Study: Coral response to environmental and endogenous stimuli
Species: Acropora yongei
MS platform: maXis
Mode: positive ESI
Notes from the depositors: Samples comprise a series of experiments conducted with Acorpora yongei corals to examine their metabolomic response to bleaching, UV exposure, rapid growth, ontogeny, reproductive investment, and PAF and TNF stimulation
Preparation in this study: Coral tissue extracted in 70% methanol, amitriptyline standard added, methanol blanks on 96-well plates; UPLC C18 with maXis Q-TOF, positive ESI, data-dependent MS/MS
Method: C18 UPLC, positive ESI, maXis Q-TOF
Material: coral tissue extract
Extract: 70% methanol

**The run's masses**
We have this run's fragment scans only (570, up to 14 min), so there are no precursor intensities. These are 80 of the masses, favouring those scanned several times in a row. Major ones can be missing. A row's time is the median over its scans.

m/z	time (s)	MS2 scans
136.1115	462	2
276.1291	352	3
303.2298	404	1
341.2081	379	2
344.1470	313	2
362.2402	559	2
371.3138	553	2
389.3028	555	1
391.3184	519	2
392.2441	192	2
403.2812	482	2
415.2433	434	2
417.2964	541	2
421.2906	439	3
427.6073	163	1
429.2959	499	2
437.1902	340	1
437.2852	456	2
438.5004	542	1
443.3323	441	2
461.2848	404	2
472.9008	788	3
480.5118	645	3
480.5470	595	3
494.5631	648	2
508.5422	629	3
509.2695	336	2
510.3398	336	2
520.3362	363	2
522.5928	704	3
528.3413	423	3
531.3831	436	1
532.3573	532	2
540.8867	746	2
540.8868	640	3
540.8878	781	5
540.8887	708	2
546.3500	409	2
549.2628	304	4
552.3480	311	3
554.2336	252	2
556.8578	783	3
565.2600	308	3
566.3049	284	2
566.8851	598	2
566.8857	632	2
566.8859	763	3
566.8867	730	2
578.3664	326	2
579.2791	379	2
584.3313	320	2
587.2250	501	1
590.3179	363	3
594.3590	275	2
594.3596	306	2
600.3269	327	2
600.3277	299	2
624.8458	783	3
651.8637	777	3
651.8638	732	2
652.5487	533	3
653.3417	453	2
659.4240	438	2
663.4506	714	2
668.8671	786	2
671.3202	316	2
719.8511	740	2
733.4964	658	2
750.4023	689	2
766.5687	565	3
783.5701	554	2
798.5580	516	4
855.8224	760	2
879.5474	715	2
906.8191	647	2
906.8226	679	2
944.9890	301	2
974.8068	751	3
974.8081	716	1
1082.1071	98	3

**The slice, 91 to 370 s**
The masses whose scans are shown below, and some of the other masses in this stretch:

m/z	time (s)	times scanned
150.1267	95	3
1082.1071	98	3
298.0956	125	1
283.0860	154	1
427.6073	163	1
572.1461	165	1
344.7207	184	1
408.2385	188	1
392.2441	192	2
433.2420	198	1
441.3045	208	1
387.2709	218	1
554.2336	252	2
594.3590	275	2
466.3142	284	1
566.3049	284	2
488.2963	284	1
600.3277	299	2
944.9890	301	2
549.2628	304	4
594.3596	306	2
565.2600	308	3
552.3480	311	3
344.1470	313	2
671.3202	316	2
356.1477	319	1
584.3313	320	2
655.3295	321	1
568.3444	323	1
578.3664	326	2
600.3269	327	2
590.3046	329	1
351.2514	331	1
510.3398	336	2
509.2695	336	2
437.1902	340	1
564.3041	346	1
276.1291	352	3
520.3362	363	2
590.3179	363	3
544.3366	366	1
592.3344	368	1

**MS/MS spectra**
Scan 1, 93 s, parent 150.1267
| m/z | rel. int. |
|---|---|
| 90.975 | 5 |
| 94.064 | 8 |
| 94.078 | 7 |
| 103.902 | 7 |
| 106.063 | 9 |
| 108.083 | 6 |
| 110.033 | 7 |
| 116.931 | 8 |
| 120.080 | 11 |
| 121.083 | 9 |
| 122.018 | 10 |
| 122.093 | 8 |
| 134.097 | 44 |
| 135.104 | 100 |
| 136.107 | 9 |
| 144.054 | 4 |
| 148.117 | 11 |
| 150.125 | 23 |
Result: Ion formula probably C10H16N+. A better scan would help confirm this.
Peak formulas, by exact mass: 94.064 C6H8N+ (C4H8 lost); 106.063 C7H8N+ (C3H8 lost); 120.080 C8H10N+ (C2H6 lost); 134.097 C9H12N+ (CH4 lost)

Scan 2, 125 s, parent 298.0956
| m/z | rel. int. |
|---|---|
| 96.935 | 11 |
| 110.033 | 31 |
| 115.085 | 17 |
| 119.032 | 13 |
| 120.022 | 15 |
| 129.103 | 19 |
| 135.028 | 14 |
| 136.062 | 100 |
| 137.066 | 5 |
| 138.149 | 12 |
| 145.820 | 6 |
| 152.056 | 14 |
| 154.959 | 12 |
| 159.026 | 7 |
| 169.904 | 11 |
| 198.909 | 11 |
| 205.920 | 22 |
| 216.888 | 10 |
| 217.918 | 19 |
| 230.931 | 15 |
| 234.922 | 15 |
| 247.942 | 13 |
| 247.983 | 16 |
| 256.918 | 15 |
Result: Ion formula probably C11H16N5O3S+. A better scan would help confirm this.
Peak formulas, by exact mass: 110.033 C4H4N3O+; 129.103 C6H13N2O+; 135.028 C8H7S+; 136.062 C5H6N5+; 152.056 C5H6N5O+
Chance of each structure for C11H15N5O3S [M+H]+: 21% 5'-methylthioadenosine, CSCC1OC(n2cnc3c(N)ncnc32)C(O)C1O; 79% none of these

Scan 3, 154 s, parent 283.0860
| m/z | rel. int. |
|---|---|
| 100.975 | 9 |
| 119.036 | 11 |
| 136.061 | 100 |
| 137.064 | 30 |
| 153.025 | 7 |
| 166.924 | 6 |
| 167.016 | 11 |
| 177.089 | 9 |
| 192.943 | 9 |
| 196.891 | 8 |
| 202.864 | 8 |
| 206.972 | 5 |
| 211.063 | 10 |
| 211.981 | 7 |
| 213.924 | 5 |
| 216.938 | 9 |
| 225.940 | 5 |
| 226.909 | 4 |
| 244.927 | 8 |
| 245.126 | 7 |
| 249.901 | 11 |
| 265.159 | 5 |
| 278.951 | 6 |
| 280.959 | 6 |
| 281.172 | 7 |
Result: Ion formula probably C11H15N4O3S+.
Peak formulas, by exact mass: 119.036 C5H3N4+; 167.016 C8H7O2S+
Chance of each structure for C11H14N4O3S [M+H]+: 45% OCC1CC(n2cnc3c(=S)nc[nH]c32)C(O)C1O; 55% none of these

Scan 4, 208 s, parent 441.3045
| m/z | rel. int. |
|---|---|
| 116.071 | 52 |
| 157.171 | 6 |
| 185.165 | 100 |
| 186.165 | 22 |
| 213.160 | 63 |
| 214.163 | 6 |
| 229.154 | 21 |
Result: Ion C22H41N4O5+, likely [M+H]+ of C22H40N4O5; structure open.
Peak formulas, by exact mass: 116.071 C5H10NO2+; 157.171 C9H21N2+; 185.165 C10H21N2O+; 213.160 C11H21N2O2+; 229.154 C11H21N2O3+

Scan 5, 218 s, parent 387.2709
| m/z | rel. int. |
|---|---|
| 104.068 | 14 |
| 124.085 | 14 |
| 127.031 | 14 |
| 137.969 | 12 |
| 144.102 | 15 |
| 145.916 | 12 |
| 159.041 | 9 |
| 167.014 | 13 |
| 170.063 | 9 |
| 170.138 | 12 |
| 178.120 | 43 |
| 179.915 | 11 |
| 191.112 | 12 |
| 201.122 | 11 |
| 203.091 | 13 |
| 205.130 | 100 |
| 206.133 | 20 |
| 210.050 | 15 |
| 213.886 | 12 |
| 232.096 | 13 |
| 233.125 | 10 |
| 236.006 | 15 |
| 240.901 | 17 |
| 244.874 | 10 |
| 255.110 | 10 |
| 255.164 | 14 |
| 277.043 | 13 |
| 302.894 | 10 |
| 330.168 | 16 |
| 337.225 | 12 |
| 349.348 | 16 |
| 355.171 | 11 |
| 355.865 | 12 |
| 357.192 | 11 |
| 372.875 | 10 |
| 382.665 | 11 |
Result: Ion formula probably C20H36N4NaO2+. A better scan would help confirm this.

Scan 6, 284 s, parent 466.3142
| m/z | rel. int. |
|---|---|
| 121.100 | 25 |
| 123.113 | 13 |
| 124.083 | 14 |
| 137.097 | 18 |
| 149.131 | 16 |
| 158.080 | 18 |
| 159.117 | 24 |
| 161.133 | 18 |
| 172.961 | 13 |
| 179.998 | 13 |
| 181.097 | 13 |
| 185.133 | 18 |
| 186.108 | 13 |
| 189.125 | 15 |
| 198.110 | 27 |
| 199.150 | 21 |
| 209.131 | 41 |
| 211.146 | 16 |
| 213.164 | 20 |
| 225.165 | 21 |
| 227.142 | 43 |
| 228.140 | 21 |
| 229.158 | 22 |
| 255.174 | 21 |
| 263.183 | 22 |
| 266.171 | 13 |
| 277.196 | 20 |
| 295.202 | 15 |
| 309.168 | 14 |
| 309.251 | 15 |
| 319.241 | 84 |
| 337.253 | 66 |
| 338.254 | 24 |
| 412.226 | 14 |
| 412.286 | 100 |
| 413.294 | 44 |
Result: [M+H]+ of C26H43NO6: glycocholic acid, CC(CCC(=O)NCC(=O)O)C1CCC2C3C(O)CC4CC(O)CCC4(C)C3CC(O)C12C, or an isomer much like it.
Peak formulas, by exact mass: 121.100 C9H13+; 137.097 C9H13O+; 149.131 C11H17+; 158.080 C7H12NO3+; 159.117 C12H15+; 161.133 C12H17+; 185.133 C14H17+; 189.125 C13H17O+; 199.150 C15H19+; 209.131 C16H17+; 211.146 C16H19+; 213.164 C16H21+; 225.165 C17H21+; 227.142 C16H19O+; 228.140 C15H18NO+; 229.158 C16H21O+; 255.174 C18H23O+; 263.183 C13H27O5+; 309.168 C17H25O5+; 319.241 C24H31+; 337.253 C24H33O+; 412.286 C26H38NO3+ (3 H2O lost)
Chance of each structure for C26H43NO6 [M+H]+: 45% glycocholic acid, CC(CCC(=O)NCC(=O)O)C1CCC2C3C(O)CC4CC(O)CCC4(C)C3CC(O)C12C; 10% CC(CCC(=O)NCC(=O)O)C1CCC2C3(O)CCC4CC(O)CCC4(C)C3CC(O)C12C; 5% glycohyocholic acid, CC(CCC(=O)NCC(=O)O)C1CCC2C3C(O)C(O)C4CC(O)CCC4(C)C3CCC12C; 40% none of these

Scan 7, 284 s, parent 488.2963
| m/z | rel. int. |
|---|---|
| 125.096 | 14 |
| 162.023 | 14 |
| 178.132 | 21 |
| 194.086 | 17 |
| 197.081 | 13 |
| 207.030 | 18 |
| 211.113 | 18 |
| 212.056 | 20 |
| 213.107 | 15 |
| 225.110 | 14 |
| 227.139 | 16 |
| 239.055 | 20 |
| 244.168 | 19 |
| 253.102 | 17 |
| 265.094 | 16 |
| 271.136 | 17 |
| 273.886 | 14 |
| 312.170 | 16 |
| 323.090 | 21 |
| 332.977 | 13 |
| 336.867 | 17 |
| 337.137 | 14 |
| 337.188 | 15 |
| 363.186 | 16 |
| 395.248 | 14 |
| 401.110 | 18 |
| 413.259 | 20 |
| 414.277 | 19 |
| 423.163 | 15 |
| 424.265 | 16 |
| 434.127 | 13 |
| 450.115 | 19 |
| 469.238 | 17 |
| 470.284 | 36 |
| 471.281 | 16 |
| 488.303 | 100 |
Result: Appears at about the same time as scan 6, and the two masses fit one molecule, C26H43NO6, as [M+H]+ there and [M+Na]+ here. The ion is then C26H43NNaO6+.

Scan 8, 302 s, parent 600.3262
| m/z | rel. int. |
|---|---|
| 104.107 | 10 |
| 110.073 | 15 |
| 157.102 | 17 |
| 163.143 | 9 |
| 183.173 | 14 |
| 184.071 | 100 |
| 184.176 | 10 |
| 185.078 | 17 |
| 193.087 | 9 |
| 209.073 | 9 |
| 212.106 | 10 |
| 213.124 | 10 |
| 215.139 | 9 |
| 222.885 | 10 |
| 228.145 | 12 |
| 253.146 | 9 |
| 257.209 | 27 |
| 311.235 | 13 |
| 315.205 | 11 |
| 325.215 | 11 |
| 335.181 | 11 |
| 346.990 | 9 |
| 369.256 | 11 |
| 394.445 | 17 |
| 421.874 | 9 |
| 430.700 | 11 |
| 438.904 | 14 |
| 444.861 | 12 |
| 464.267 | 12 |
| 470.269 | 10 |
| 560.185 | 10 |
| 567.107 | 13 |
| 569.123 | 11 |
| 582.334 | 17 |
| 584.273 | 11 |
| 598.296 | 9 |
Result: Ion formula probably C30H51NO9P+. A better scan would help confirm this.
Peak formulas, by exact mass: 104.107 C5H14NO+; 157.102 C12H13+; 183.173 C12H23O+; 184.071 C5H15NO4P+; 193.087 C11H13O3+; 213.124 C8H22O4P+; 257.209 C15H29O3+; 335.181 C19H27O5+; 470.269 C24H41NO6P+

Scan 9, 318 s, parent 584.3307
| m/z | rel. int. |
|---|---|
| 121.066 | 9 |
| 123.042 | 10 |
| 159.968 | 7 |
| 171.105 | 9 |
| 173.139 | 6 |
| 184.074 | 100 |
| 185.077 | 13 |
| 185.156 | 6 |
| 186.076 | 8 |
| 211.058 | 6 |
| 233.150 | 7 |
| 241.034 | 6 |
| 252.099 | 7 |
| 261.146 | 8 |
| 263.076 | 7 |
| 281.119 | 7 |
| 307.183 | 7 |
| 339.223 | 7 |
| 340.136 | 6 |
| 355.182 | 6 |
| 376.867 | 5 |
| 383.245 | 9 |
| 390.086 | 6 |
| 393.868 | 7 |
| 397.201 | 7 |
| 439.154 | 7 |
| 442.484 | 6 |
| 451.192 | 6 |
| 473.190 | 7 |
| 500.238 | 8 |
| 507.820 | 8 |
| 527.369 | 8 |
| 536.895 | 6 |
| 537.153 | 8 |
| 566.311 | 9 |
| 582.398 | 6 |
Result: Ion formula probably C30H51NO8P+. A better scan would help confirm this.
Peak formulas, by exact mass: 121.066 C8H9O+; 185.156 C11H21O2+; 211.058 C10H11O5+; 261.146 C16H21O3+; 281.119 C18H17O3+; 397.201 C17H34O8P+; 500.238 C24H39NO8P+ (C6H12 lost)

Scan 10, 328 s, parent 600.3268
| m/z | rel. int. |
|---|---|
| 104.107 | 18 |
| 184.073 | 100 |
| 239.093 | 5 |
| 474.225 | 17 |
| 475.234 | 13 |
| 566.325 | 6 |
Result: Ion formula probably C30H51NO9P+. Class: Glycerophospholipids.
Peak formulas, by exact mass: 104.107 C5H14NO+; 184.073 C5H15NO4P+; 239.093 C12H15O5+; 474.225 C22H37NO8P+

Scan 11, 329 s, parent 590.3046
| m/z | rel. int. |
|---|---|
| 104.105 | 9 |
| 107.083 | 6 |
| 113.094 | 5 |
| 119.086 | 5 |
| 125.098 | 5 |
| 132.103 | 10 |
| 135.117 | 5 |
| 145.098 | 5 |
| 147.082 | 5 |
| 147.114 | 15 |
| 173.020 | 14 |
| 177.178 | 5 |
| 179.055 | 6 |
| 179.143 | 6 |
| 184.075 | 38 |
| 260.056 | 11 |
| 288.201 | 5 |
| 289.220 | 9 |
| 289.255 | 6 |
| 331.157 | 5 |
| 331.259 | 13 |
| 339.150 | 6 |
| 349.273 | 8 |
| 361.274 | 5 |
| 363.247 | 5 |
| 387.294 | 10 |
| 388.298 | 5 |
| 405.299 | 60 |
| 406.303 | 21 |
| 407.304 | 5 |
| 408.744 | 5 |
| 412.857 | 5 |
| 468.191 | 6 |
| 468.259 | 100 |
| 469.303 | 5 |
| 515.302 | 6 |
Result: Ion formula probably C28H49NO10P+. A better scan would help confirm this.
Peak formulas, by exact mass: 104.105 C5H14NO+; 119.086 C9H11+; 132.103 C6H14NO2+; 135.117 C10H15+; 147.082 C10H11O+; 173.020 C3H10O6P+; 179.055 C6H11O6+; 179.143 C12H19O+; 260.056 C13H10NO5+; 289.255 C20H33O+; 349.273 C22H37O3+; 361.274 C23H37O3+; 388.298 C21H43NO3P+; 405.299 C25H41O4+

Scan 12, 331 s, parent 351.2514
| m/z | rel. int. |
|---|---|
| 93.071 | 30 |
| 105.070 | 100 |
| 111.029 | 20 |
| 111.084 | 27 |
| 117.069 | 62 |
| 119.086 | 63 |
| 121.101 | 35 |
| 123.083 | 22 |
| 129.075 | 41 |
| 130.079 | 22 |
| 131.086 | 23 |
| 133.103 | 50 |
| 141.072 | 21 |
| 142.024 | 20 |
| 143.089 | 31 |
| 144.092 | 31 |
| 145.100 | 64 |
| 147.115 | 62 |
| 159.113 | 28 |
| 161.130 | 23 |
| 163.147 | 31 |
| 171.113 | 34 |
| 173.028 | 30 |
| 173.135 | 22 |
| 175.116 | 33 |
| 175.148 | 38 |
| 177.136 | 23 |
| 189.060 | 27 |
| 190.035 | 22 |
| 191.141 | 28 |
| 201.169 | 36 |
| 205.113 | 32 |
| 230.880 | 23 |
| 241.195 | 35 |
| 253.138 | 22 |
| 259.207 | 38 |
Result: Ion formula probably C21H35O4+. A better scan would help confirm this. Some main peaks are unassigned, so the spectrum may be mixed.

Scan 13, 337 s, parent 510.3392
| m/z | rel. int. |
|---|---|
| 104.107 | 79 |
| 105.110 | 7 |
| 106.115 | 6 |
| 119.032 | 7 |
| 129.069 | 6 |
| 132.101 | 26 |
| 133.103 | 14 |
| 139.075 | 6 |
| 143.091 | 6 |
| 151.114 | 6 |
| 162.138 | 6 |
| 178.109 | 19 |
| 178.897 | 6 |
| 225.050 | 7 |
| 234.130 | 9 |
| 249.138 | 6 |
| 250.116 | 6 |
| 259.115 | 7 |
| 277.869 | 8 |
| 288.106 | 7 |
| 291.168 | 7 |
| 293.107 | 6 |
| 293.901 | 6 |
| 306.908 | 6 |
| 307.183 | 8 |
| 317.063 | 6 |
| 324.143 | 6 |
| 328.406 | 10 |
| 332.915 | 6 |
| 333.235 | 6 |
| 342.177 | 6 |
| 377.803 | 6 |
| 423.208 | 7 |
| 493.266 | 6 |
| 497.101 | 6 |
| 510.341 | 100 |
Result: Likely LDGCC 18:4, CCC=CCC=CCC=CCC=CCCCCC(=O)OCC(O)COC(OCC[N+](C)(C)C)C(=O)[O-] or a close isomer (C28H47NO7, [M+H]+).
Peak formulas, by exact mass: 104.107 C5H14NO+; 119.032 C4H7O4+; 129.069 C10H9+; 132.101 C6H14NO2+; 139.075 C8H11O2+; 151.114 C10H15O+; 178.109 C7H16NO4+; 234.130 C17H16N+; 288.106 C12H18NO7+; 324.143 C16H22NO6+; 510.341 C28H48NO7+ precursor
Chance of each structure: 15% LDGCC 18:4, CCC=CCC=CCC=CCC=CCCCCC(=O)OCC(O)COC(OCC[N+](C)(C)C)C(=O)[O-] as [M+H]+; 3% LDGCC 18:4, CCC=CCC=CCC=CCC=CCCCCC(=O)OCC(O)COC(OCC[N+](C)(C)C)C(=O)O as [M]+; 82% none of these

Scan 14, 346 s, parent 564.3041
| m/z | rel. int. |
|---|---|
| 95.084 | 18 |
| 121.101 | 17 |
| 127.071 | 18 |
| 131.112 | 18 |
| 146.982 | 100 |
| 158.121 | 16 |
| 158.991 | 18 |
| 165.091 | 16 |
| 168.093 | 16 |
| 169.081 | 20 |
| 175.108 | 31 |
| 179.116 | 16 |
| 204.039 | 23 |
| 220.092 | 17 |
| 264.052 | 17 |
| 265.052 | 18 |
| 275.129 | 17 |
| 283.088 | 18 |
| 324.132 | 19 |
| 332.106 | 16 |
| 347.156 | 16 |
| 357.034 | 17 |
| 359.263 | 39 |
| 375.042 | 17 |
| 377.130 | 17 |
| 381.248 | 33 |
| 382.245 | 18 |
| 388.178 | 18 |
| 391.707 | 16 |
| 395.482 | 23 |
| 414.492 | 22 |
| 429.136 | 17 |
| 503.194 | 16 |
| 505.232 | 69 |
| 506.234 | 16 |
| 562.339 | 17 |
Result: A weak lead: LPC 20:5, C28H48NO7P, [M+Na]+. A better scan would help confirm this.
Peak formulas, by exact mass: 121.101 C9H13+; 127.071 C5H12NaO2+; 146.982 C2H5NaO4P+; 165.091 C10H13O2+; 175.108 C10H16NaO+; 204.039 C5H12NNaO4P+; 220.092 C10H15NNaO3+; 275.129 C16H19O4+; 332.106 C15H20NNaO4P+; 347.156 C14H29NaO6P+; 382.245 C19H38NNaO3P+; 505.232 C25H39NaO7P+ (C3H9N lost)

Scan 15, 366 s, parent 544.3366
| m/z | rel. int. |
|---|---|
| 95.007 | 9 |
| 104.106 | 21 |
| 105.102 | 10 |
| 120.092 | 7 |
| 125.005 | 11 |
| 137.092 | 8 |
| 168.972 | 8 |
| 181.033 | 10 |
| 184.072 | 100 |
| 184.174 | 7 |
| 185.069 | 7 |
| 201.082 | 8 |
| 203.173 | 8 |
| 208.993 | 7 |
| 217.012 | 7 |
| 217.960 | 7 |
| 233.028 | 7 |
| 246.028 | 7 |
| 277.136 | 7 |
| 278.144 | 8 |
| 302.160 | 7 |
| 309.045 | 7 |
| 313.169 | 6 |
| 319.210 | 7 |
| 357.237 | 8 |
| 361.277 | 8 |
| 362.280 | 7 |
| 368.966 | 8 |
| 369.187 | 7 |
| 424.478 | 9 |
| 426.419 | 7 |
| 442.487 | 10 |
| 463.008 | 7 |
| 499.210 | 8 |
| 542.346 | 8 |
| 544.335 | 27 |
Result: A weak lead: LPC 20:4, C28H50NO7P, [M+H]+.
Peak formulas, by exact mass: 104.106 C5H14NO+; 184.072 C5H15NO4P+; 357.237 C16H38O6P+; 544.335 C28H51NO7P+ precursor

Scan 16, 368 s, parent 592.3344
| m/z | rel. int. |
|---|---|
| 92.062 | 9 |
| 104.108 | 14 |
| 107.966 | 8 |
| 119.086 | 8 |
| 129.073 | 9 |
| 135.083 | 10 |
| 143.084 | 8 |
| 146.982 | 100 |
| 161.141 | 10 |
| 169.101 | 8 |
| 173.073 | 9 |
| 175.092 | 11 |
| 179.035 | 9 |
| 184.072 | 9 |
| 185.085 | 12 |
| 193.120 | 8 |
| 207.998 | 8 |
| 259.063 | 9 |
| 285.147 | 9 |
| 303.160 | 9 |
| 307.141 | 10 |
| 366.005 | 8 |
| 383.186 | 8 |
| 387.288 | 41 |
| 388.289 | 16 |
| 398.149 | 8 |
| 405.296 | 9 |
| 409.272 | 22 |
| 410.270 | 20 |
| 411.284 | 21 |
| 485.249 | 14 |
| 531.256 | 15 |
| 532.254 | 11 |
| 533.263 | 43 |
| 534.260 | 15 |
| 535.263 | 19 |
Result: A weak lead: LPC 22:5, C30H52NO7P, [M+Na]+. A better scan would help confirm this.
Peak formulas, by exact mass: 104.108 C5H14NO+; 119.086 C9H11+; 169.101 C13H13+; 179.035 C9H7O4+; 193.120 C10H18NaO2+; 533.263 C27H43NaO7P+ (C3H9N lost); 534.260 C26H42NNaO7P+ (C4H10 lost)

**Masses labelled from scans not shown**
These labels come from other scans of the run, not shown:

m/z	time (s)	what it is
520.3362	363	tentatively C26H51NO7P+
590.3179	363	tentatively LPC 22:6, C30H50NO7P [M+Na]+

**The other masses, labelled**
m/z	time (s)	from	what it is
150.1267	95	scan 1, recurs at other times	tentatively C10H16N+ (perhaps background, or a peak's tail)
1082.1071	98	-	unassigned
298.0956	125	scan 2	tentatively C11H16N5O3S+
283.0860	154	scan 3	tentatively C11H15N4O3S+
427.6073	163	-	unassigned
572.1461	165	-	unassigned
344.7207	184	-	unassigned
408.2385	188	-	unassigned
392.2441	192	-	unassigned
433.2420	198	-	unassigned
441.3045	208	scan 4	probably C22H40N4O5 [M+H]+
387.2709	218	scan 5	tentatively C20H36N4NaO2+
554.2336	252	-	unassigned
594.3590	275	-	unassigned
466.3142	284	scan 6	glycocholic acid or an isomer, C26H43NO6 [M+H]+
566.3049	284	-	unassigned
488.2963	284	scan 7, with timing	probably [M+Na]+ of the molecule that gives 466.3142 (glycocholic acid or an isomer)
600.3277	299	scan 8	tentatively C30H51NO9P+
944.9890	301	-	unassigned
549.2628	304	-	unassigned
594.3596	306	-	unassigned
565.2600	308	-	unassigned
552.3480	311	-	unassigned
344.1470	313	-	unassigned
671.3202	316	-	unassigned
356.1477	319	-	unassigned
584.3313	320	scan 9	tentatively C30H51NO8P+
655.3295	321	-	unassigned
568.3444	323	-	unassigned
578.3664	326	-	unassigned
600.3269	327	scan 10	tentatively C30H51NO9P+
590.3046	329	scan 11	tentatively C28H49NO10P+
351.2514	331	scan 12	tentatively C21H35O4+ (the spectrum may be mixed)
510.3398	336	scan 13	likely LDGCC 18:4 or an isomer, C28H47NO7 [M+H]+
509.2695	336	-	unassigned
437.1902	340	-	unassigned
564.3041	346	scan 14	tentatively LPC 20:5, C28H48NO7P [M+Na]+
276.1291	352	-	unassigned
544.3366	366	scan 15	tentatively LPC 20:4, C28H50NO7P [M+H]+
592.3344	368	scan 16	tentatively LPC 22:5, C30H52NO7P [M+Na]+

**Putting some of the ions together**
- At 284 s, 2 masses probably come from one molecule, glycocholic acid or an isomer (C26H43NO6): 466.3142 [M+H]+ and 488.2963 [M+Na]+.